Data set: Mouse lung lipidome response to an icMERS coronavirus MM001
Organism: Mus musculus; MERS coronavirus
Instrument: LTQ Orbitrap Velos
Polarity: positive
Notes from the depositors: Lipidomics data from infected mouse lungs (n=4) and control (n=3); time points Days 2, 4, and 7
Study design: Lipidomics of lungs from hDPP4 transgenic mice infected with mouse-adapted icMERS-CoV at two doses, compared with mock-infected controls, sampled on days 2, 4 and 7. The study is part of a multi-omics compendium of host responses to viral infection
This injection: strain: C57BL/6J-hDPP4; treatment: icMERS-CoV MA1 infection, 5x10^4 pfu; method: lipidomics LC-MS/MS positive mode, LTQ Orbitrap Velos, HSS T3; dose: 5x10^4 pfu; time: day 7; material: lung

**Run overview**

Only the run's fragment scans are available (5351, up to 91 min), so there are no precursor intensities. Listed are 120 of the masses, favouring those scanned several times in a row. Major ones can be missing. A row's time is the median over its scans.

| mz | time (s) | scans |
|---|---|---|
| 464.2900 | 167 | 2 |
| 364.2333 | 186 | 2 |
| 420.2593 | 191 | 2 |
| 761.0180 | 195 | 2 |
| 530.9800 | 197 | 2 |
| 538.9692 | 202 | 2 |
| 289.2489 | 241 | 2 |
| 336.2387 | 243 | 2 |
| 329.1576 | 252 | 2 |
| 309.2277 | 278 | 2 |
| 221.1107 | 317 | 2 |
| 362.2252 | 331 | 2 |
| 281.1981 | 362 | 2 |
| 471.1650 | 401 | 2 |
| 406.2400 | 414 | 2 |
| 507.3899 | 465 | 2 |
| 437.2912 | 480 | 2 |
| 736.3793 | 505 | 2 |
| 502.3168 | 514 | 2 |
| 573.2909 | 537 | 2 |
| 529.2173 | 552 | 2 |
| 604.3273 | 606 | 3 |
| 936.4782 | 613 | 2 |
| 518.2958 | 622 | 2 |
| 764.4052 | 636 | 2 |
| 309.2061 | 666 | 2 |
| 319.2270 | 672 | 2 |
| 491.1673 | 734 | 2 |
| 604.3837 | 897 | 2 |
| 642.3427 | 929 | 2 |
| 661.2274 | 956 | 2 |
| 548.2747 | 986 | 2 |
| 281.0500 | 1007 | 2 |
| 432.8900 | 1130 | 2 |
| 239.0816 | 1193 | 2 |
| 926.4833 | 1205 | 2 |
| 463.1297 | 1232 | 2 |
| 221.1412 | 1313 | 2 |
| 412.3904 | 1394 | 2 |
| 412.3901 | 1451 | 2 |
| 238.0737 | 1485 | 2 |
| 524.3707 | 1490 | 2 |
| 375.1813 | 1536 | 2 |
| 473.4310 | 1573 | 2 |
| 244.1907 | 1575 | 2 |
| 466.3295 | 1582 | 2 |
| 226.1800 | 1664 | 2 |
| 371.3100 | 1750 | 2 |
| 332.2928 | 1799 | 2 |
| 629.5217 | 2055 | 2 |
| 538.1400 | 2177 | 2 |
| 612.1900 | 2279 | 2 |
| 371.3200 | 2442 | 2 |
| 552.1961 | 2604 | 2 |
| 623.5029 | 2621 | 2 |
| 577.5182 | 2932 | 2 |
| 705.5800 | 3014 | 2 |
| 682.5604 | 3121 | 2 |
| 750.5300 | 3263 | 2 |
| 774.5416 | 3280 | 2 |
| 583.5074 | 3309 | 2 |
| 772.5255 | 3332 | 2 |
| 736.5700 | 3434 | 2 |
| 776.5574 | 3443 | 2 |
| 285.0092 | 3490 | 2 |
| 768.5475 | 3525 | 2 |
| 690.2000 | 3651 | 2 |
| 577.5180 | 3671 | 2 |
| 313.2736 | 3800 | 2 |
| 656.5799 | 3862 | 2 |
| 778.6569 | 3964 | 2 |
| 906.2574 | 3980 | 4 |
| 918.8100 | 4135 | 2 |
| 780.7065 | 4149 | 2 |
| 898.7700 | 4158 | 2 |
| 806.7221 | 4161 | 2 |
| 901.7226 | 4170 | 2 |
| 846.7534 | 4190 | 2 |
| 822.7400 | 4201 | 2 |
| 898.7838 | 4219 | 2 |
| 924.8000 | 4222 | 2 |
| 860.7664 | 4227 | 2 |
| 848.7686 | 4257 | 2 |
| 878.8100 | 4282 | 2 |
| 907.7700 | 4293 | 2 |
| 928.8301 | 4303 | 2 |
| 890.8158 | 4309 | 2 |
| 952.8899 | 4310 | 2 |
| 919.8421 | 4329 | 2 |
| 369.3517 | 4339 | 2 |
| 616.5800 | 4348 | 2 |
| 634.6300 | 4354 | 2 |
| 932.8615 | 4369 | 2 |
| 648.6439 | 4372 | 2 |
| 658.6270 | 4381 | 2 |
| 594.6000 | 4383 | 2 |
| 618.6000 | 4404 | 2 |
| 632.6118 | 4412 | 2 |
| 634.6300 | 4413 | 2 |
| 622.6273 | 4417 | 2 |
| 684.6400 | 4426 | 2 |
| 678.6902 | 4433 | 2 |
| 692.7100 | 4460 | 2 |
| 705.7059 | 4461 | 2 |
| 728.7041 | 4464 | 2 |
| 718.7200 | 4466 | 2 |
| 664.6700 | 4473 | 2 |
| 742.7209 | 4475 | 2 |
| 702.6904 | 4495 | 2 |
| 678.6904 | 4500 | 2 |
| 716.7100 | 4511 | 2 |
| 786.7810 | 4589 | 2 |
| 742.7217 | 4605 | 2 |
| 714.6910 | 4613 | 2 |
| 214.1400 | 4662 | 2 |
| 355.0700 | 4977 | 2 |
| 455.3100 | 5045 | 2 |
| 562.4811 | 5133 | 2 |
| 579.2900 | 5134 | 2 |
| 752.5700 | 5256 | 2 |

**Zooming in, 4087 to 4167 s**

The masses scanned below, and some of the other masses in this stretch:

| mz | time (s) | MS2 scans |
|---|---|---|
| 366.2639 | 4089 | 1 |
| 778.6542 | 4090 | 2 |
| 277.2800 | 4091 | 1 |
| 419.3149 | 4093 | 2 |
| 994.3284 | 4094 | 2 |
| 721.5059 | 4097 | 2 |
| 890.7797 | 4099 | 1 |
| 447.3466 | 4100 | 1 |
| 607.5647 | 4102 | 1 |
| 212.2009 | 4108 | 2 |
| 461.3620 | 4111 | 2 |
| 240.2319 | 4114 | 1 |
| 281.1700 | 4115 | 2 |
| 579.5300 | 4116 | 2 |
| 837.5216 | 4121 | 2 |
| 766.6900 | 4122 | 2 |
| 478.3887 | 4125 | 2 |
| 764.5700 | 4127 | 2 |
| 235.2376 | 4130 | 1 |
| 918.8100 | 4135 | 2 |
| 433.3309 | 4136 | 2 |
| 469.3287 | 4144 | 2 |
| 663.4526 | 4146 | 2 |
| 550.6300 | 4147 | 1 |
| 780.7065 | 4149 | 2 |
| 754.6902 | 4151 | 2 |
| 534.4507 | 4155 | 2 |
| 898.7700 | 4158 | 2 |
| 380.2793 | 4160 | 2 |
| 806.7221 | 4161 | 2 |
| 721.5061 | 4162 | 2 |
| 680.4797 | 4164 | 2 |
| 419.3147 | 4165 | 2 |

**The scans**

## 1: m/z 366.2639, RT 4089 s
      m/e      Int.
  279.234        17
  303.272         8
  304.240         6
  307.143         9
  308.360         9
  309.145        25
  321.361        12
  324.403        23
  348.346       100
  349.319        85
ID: Ion formula probably C21H36NO4+. Some main peaks are unassigned, so the spectrum may be mixed.

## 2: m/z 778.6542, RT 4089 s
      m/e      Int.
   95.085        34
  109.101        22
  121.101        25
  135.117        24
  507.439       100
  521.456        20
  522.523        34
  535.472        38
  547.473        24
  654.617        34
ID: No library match. Formula: undetermined. Small ions: 135.117 C10H15+, 121.101 C9H13+, 109.101 C8H13+, 95.085 C7H11+.

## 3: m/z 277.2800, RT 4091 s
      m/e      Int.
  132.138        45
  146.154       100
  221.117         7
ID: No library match. Formula: undetermined.

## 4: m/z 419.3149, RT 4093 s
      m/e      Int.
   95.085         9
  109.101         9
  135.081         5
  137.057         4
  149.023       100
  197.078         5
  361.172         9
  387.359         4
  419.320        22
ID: [M+H]+ of C26H42O4; a weak lead is Diisononyl phthalate, CC(C)CCCCCCOC(=O)c1ccccc1C(=O)OCCCCCCC(C)C or something close to it. Class: Benzene and substituted derivatives.
Peak assignments:
- 95.085: C7H11+
- 109.101: C8H13+
- 135.081: C9H11O+
- 149.023: C8H5O3+
- 419.320: C26H43O4+ precursor

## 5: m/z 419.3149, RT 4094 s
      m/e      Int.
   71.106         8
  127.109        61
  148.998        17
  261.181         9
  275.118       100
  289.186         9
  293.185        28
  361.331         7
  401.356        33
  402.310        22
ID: Composition C26H43O4+; not identified further. A better scan would help confirm this. Some main peaks are unassigned, so the spectrum may be mixed.

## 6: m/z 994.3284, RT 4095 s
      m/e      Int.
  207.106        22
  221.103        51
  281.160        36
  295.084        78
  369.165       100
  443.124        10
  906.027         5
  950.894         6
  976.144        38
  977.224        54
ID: Reads as siloxane background ion. A better scan would help confirm this.

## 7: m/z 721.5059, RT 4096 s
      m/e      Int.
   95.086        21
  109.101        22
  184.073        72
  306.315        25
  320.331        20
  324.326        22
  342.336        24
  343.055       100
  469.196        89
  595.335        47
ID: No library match. Formula: undetermined. Small ions: 109.101 C8H13+, 95.086 C7H11+.

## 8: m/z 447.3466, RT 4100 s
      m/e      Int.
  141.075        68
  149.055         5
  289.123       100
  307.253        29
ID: Ion formula probably C28H47O4+. Some main peaks are unassigned, so the spectrum may be mixed.

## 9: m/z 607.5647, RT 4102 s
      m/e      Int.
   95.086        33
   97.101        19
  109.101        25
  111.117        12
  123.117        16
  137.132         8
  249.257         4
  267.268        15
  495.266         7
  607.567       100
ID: Composition C39H75O4+; not identified further. Class: Glycerolipids.
Peak assignments:
- 95.086: C7H11+
- 97.101: C7H13+
- 109.101: C8H13+
- 111.117: C8H15+
- 123.117: C9H15+
- 137.132: C10H17+
- 249.257: C18H33+
- 267.268: C18H35O+
- 607.567: C39H75O4+ precursor

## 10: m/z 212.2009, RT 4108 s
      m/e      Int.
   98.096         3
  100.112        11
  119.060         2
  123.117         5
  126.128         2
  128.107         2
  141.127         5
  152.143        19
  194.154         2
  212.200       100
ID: Likely formula C13H25NO ([M+H]+, ion C13H26NO+).
Peak assignments:
- 98.096: C6H12N+
- 100.112: C6H14N+
- 123.117: C9H15+ loss of C4H11NO
- 126.128: C8H16N+ loss of C5H10O
- 128.107: C7H14NO+ loss of C6H12
- 141.127: C9H17O+ loss of C4H9N
- 152.143: C10H18N+ loss of C3H8O
- 212.200: C13H26NO+ precursor

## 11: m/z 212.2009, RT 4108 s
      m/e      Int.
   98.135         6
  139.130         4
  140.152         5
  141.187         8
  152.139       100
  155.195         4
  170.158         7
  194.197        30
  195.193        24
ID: Ion formula probably C13H26NO+. A better scan would help confirm this. Some main peaks are unassigned, so the spectrum may be mixed.

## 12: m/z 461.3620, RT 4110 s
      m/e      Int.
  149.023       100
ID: Ion formula probably C29H49O4+. Class: Benzene and substituted derivatives.
Peak assignments:
- 149.023: C8H5O3+
Possible structures for C29H48O4 [M+H]+ (probability):
- 1-O-decyl 2-O-undecyl benzene-1,2-dicarboxylate, CCCCCCCCCCCOC(=O)c1ccccc1C(=O)OCCCCCCCCCC 29%
- 1-O-decyl 2-O-(9-methyldecyl) benzene-1,2-dicarboxylate, CCCCCCCCCCOC(=O)c1ccccc1C(=O)OCCCCCCCCC(C)C 9%
- 2-O-(8-methylnonyl) 1-O-undecyl benzene-1,2-dicarboxylate, CCCCCCCCCCCOC(=O)c1ccccc1C(=O)OCCCCCCCC(C)C 6%
- not listed 56%

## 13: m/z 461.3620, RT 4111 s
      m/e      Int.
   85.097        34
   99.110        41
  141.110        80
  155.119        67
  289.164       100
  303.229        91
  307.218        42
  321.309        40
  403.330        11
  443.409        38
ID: Ion formula probably C29H49O4+. A better scan would help confirm this. Some main peaks are unassigned, so the spectrum may be mixed.

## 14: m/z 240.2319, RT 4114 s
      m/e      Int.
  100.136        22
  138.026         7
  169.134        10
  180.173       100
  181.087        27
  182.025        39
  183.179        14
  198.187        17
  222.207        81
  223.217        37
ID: Ion formula probably C15H30NO+. Some main peaks are unassigned, so the spectrum may be mixed.

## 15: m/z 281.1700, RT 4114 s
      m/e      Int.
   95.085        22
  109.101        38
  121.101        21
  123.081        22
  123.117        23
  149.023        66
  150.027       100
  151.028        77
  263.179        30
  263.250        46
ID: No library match. Formula: undetermined. Small ions: 123.117 C9H15+, 123.081 C8H11O+, 121.101 C9H13+, 109.101 C8H13+, 95.085 C7H11+.

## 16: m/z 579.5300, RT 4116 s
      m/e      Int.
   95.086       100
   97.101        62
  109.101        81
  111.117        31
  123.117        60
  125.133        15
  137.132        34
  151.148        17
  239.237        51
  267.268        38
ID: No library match. Tentative formulas, best first: C37H71O4+ 0.23. Small ions: 151.148 C11H19+, 137.132 C10H17+, 125.133 C9H17+, 123.117 C9H15+, 111.117 C8H15+, 109.101 C8H13+, 97.101 C7H13+, 95.086 C7H11+.

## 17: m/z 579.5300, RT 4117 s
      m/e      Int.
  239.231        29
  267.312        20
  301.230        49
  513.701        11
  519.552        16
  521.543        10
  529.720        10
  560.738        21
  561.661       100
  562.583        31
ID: Composition C37H71O4+; not identified further. A better scan would help confirm this.

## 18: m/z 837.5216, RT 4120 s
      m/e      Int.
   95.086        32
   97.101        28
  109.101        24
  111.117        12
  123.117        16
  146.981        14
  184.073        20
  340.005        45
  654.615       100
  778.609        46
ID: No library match. Formula: undetermined. Small ions: 123.117 C9H15+, 111.117 C8H15+, 109.101 C8H13+, 97.101 C7H13+, 95.086 C7H11+.

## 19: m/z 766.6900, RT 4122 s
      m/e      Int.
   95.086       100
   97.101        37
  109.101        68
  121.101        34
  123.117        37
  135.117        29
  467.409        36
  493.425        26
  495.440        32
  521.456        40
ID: Lipid: TG 44:1 (C47H88O6, [M+NH4]+).
Peak assignments:
- 95.086: C7H11+
- 97.101: C7H13+
- 109.101: C8H13+
- 121.101: C9H13+
- 123.117: C9H15+
- 135.117: C10H15+
- 467.409: C29H55O4+
- 493.425: C31H57O4+
- 495.440: C31H59O4+
- 521.456: C33H61O4+

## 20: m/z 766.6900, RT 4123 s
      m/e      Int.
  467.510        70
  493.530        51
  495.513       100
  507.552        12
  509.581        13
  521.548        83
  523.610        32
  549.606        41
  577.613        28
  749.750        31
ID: Composition C47H92NO6+; not identified further. A better scan would help confirm this.

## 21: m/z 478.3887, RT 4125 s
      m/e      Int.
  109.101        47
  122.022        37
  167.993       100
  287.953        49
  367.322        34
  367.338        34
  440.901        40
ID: Ion formula probably C29H52NO4+.

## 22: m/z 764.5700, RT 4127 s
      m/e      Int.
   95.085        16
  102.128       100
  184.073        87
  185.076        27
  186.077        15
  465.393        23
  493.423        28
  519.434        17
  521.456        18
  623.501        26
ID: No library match. Formula: undetermined. Small ions: 102.128 C6H16N+, 95.085 C7H11+.

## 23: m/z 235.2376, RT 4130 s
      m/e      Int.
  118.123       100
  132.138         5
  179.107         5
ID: Composition C12H31N2O2+; not identified further.
Peak assignments:
- 118.123: C6H16NO+
- 132.138: C7H18NO+

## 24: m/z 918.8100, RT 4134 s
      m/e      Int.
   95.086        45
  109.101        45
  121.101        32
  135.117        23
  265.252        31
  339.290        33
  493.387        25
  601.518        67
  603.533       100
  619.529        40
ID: Ion formula probably C57H108NO7+.
Peak assignments:
- 95.086: C7H11+
- 109.101: C8H13+
- 121.101: C9H13+
- 135.117: C10H15+
- 265.252: C18H33O+
- 339.290: C21H39O3+
- 493.387: C30H53O5+
- 601.518: C39H69O4+
- 603.533: C39H71O4+
- 619.529: C39H71O5+

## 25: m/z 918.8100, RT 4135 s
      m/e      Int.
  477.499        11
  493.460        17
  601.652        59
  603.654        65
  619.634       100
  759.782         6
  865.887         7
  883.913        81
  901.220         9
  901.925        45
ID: Ion formula probably C57H108NO7+. A better scan would help confirm this.

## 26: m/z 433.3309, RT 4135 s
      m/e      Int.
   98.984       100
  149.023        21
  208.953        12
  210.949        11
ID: Ion formula probably C27H45O4+. A better scan would help confirm this. Some main peaks are unassigned, so the spectrum may be mixed.

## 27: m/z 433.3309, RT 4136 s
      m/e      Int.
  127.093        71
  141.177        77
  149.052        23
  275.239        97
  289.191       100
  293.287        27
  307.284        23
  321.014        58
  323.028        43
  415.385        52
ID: Ion formula probably C27H45O4+. Some main peaks are unassigned, so the spectrum may be mixed.

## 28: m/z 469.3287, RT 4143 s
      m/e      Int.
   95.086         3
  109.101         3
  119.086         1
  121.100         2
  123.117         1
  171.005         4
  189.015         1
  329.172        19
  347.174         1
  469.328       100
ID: Ion formula probably C28H46NaO4+. Class: Benzene and substituted derivatives.
Peak assignments:
- 95.086: C7H11+
- 109.101: C8H13+
- 119.086: C9H11+
- 121.100: C9H13+
- 123.117: C9H15+
- 329.172: C18H26NaO4+
- 469.328: C28H46NaO4+ precursor

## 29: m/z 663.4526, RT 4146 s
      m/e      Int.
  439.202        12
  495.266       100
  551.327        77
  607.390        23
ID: [M+H]+ of C42H63O4P, probably Tris(2,4-di-tert-butylphenyl)phosphate, CC(C)(C)c1ccc(OP(=O)(Oc2ccc(C(C)(C)C)cc2C(C)(C)C)Oc2ccc(C(C)(C)C)cc2C(C)(C)C)c(C(C)(C)C)c1. Class: Organic phosphoric acids and derivatives.
Peak assignments:
- 439.202: C26H32O4P+
- 495.266: C30H40O4P+
- 551.327: C34H48O4P+
- 607.390: C38H56O4P+ loss of C4H8
Possible structures for C42H63O4P [M+H]+ (probability):
- Tris(2,4-di-tert-butylphenyl)phosphate, CC(C)(C)c1ccc(OP(=O)(Oc2ccc(C(C)(C)C)cc2C(C)(C)C)Oc2ccc(C(C)(C)C)cc2C(C)(C)C)c(C(C)(C)C)c1 80%
- tris(3,5-ditert-butylphenyl) phosphate, CC(C)(C)c1cc(OP(=O)(Oc2cc(C(C)(C)C)cc(C(C)(C)C)c2)Oc2cc(C(C)(C)C)cc(C(C)(C)C)c2)cc(C(C)(C)C)c1 4%
- not listed 16%

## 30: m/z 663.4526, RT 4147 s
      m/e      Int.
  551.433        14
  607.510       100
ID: Composition C42H64O4P+; not identified further. A better scan would help confirm this. Some main peaks are unassigned, so the spectrum may be mixed.

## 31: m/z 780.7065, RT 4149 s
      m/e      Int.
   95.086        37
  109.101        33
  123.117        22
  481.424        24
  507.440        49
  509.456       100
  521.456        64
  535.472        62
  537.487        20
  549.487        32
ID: Lipid: TG 45:1 (C48H90O6, [M+NH4]+). Sum composition; the individual chains are not resolved.
Peak assignments:
- 95.086: C7H11+
- 109.101: C8H13+
- 123.117: C9H15+
- 481.424: C30H57O4+
- 507.440: C32H59O4+
- 509.456: C32H61O4+
- 521.456: C33H61O4+
- 535.472: C34H63O4+
- 537.487: C34H65O4+
- 549.487: C35H65O4+

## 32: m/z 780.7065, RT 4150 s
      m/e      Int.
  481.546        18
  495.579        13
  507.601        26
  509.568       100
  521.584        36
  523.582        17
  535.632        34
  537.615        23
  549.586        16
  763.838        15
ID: Ion formula probably C48H94NO6+.

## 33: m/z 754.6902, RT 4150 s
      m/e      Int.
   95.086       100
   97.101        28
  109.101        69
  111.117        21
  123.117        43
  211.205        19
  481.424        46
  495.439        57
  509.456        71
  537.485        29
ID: Lipid: TG 43:0 (C46H88O6, [M+NH4]+).
Peak assignments:
- 95.086: C7H11+
- 97.101: C7H13+
- 109.101: C8H13+
- 111.117: C8H15+
- 123.117: C9H15+
- 211.205: C14H27O+
- 481.424: C30H57O4+
- 495.439: C31H59O4+
- 509.456: C32H61O4+
- 537.485: C34H65O4+

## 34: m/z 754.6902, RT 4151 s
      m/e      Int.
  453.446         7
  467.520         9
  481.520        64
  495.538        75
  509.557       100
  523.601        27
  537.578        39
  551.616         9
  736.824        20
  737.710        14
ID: Composition C46H92NO6+; not identified further. A better scan would help confirm this.

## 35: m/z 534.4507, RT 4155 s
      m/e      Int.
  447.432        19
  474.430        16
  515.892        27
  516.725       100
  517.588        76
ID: Ion formula probably C33H60NO4+.

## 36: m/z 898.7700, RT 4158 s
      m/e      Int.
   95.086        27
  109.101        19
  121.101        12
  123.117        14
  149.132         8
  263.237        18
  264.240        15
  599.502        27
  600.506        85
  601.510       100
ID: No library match. Formula: undetermined. Small ions: 149.132 C11H17+, 123.117 C9H15+, 121.101 C9H13+, 109.101 C8H13+, 95.086 C7H11+.

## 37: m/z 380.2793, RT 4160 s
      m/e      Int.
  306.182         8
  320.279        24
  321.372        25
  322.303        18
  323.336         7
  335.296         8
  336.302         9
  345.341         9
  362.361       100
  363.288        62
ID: Ion formula probably C22H38NO4+. Some main peaks are unassigned, so the spectrum may be mixed.

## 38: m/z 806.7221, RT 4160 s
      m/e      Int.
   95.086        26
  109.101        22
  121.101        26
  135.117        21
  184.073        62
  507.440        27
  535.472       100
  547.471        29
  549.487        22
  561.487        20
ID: Level 3: TG 47:2 | C50H92O6 | [M+NH4]+.
Peak assignments:
- 95.086: C7H11+
- 109.101: C8H13+
- 121.101: C9H13+
- 135.117: C10H15+
- 507.440: C32H59O4+
- 535.472: C34H63O4+
- 547.471: C35H63O4+
- 549.487: C35H65O4+
- 561.487: C36H65O4+

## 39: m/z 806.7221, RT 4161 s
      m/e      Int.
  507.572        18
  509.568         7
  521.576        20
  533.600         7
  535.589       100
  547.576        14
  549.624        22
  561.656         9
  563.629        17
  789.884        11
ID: Composition C50H96NO6+; not identified further. A better scan would help confirm this.

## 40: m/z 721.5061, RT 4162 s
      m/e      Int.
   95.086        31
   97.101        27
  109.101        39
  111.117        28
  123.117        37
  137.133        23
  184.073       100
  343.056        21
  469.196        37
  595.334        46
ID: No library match. Formula: undetermined. Small ions: 137.133 C10H17+, 123.117 C9H15+, 111.117 C8H15+, 109.101 C8H13+, 97.101 C7H13+, 95.086 C7H11+.

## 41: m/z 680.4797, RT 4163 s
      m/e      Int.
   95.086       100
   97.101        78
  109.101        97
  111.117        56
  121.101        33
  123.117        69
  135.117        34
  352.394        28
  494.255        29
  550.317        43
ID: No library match. Formula: undetermined. Small ions: 135.117 C10H15+, 123.117 C9H15+, 121.101 C9H13+, 111.117 C8H15+, 109.101 C8H13+, 97.101 C7H13+, 95.086 C7H11+.

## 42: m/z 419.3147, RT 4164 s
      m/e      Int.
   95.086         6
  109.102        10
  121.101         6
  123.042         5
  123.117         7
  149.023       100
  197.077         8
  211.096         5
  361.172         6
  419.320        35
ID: [M+H]+ of C26H42O4; a weak lead is Diisononyl phthalate, CC(C)CCCCCCOC(=O)c1ccccc1C(=O)OCCCCCCC(C)C or something close to it. Class: Benzene and substituted derivatives.
Peak assignments:
- 95.086: C7H11+
- 109.102: C8H13+
- 121.101: C9H13+
- 123.117: C9H15+
- 149.023: C8H5O3+
- 211.096: C11H15O4+
- 419.320: C26H43O4+ precursor

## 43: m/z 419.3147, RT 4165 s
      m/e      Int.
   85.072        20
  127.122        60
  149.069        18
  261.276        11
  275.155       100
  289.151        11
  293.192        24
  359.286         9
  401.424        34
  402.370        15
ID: Composition C26H43O4+; not identified further. A better scan would help confirm this. Some main peaks are unassigned, so the spectrum may be mixed.

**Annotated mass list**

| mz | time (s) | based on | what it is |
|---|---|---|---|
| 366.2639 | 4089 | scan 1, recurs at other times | tentatively C21H36NO4+ (the spectrum may be mixed) (perhaps background, or a peak's tail) |
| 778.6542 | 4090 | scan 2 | unknown |
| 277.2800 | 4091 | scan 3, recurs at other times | unknown (perhaps background, or a peak's tail) |
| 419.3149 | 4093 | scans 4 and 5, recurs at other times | tentatively Diisononyl phthalate or an isomer, C26H42O4 [M+H]+, usually a lab contaminant (perhaps background, or a peak's tail) |
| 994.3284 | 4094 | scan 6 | probably a siloxane background ion |
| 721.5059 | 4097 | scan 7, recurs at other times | unknown (perhaps background, or a peak's tail) |
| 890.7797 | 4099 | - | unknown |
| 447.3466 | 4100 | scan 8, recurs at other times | tentatively C28H47O4+ (the spectrum may be mixed) (perhaps background, or a peak's tail) |
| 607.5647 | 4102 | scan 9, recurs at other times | C39H75O4+ (perhaps background, or a peak's tail) |
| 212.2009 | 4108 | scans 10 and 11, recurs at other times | probably C13H25NO [M+H]+ (perhaps background, or a peak's tail) |
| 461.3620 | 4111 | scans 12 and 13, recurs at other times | tentatively C29H49O4+ (perhaps background, or a peak's tail) |
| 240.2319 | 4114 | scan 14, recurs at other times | tentatively C15H30NO+ (the spectrum may be mixed) (perhaps background, or a peak's tail) |
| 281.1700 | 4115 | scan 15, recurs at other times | unknown (perhaps background, or a peak's tail) |
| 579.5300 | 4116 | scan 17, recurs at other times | probably C37H71O4+ (perhaps background, or a peak's tail) |
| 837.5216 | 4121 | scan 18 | unknown |
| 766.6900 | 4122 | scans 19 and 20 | TG 44:1, C47H88O6 [M+NH4]+ |
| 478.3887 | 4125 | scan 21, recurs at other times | tentatively C29H52NO4+ (perhaps background, or a peak's tail) |
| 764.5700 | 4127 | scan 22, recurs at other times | unknown (perhaps background, or a peak's tail) |
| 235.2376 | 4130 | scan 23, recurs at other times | C12H31N2O2+ (perhaps background, or a peak's tail) |
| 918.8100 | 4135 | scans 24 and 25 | tentatively C57H108NO7+ |
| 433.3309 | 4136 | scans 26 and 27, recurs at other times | tentatively C27H45O4+ (the spectrum may be mixed) (perhaps background, or a peak's tail) |
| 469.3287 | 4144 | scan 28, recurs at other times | tentatively C28H46NaO4+ (perhaps background, or a peak's tail) |
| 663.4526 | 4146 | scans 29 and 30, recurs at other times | likely Tris(2,4-di-tert-butylphenyl)phosphate, C42H63O4P [M+H]+, usually a lab contaminant (perhaps background, or a peak's tail) |
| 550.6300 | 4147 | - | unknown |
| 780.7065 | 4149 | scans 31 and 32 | TG 45:1, C48H90O6 [M+NH4]+ |
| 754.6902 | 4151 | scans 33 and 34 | TG 43:0, C46H88O6 [M+NH4]+ |
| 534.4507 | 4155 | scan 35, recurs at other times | tentatively C33H60NO4+ (perhaps background, or a peak's tail) |
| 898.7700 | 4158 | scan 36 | unknown |
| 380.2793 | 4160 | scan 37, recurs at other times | tentatively C22H38NO4+ (the spectrum may be mixed) (perhaps background, or a peak's tail) |
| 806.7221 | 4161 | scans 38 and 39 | TG 47:2, C50H92O6 [M+NH4]+ |
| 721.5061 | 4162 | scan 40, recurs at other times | unknown (perhaps background, or a peak's tail) |
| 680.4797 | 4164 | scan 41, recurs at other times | unknown (perhaps background, or a peak's tail) |
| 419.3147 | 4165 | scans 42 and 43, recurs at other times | tentatively Diisononyl phthalate or an isomer, C26H42O4 [M+H]+, usually a lab contaminant (perhaps background, or a peak's tail) |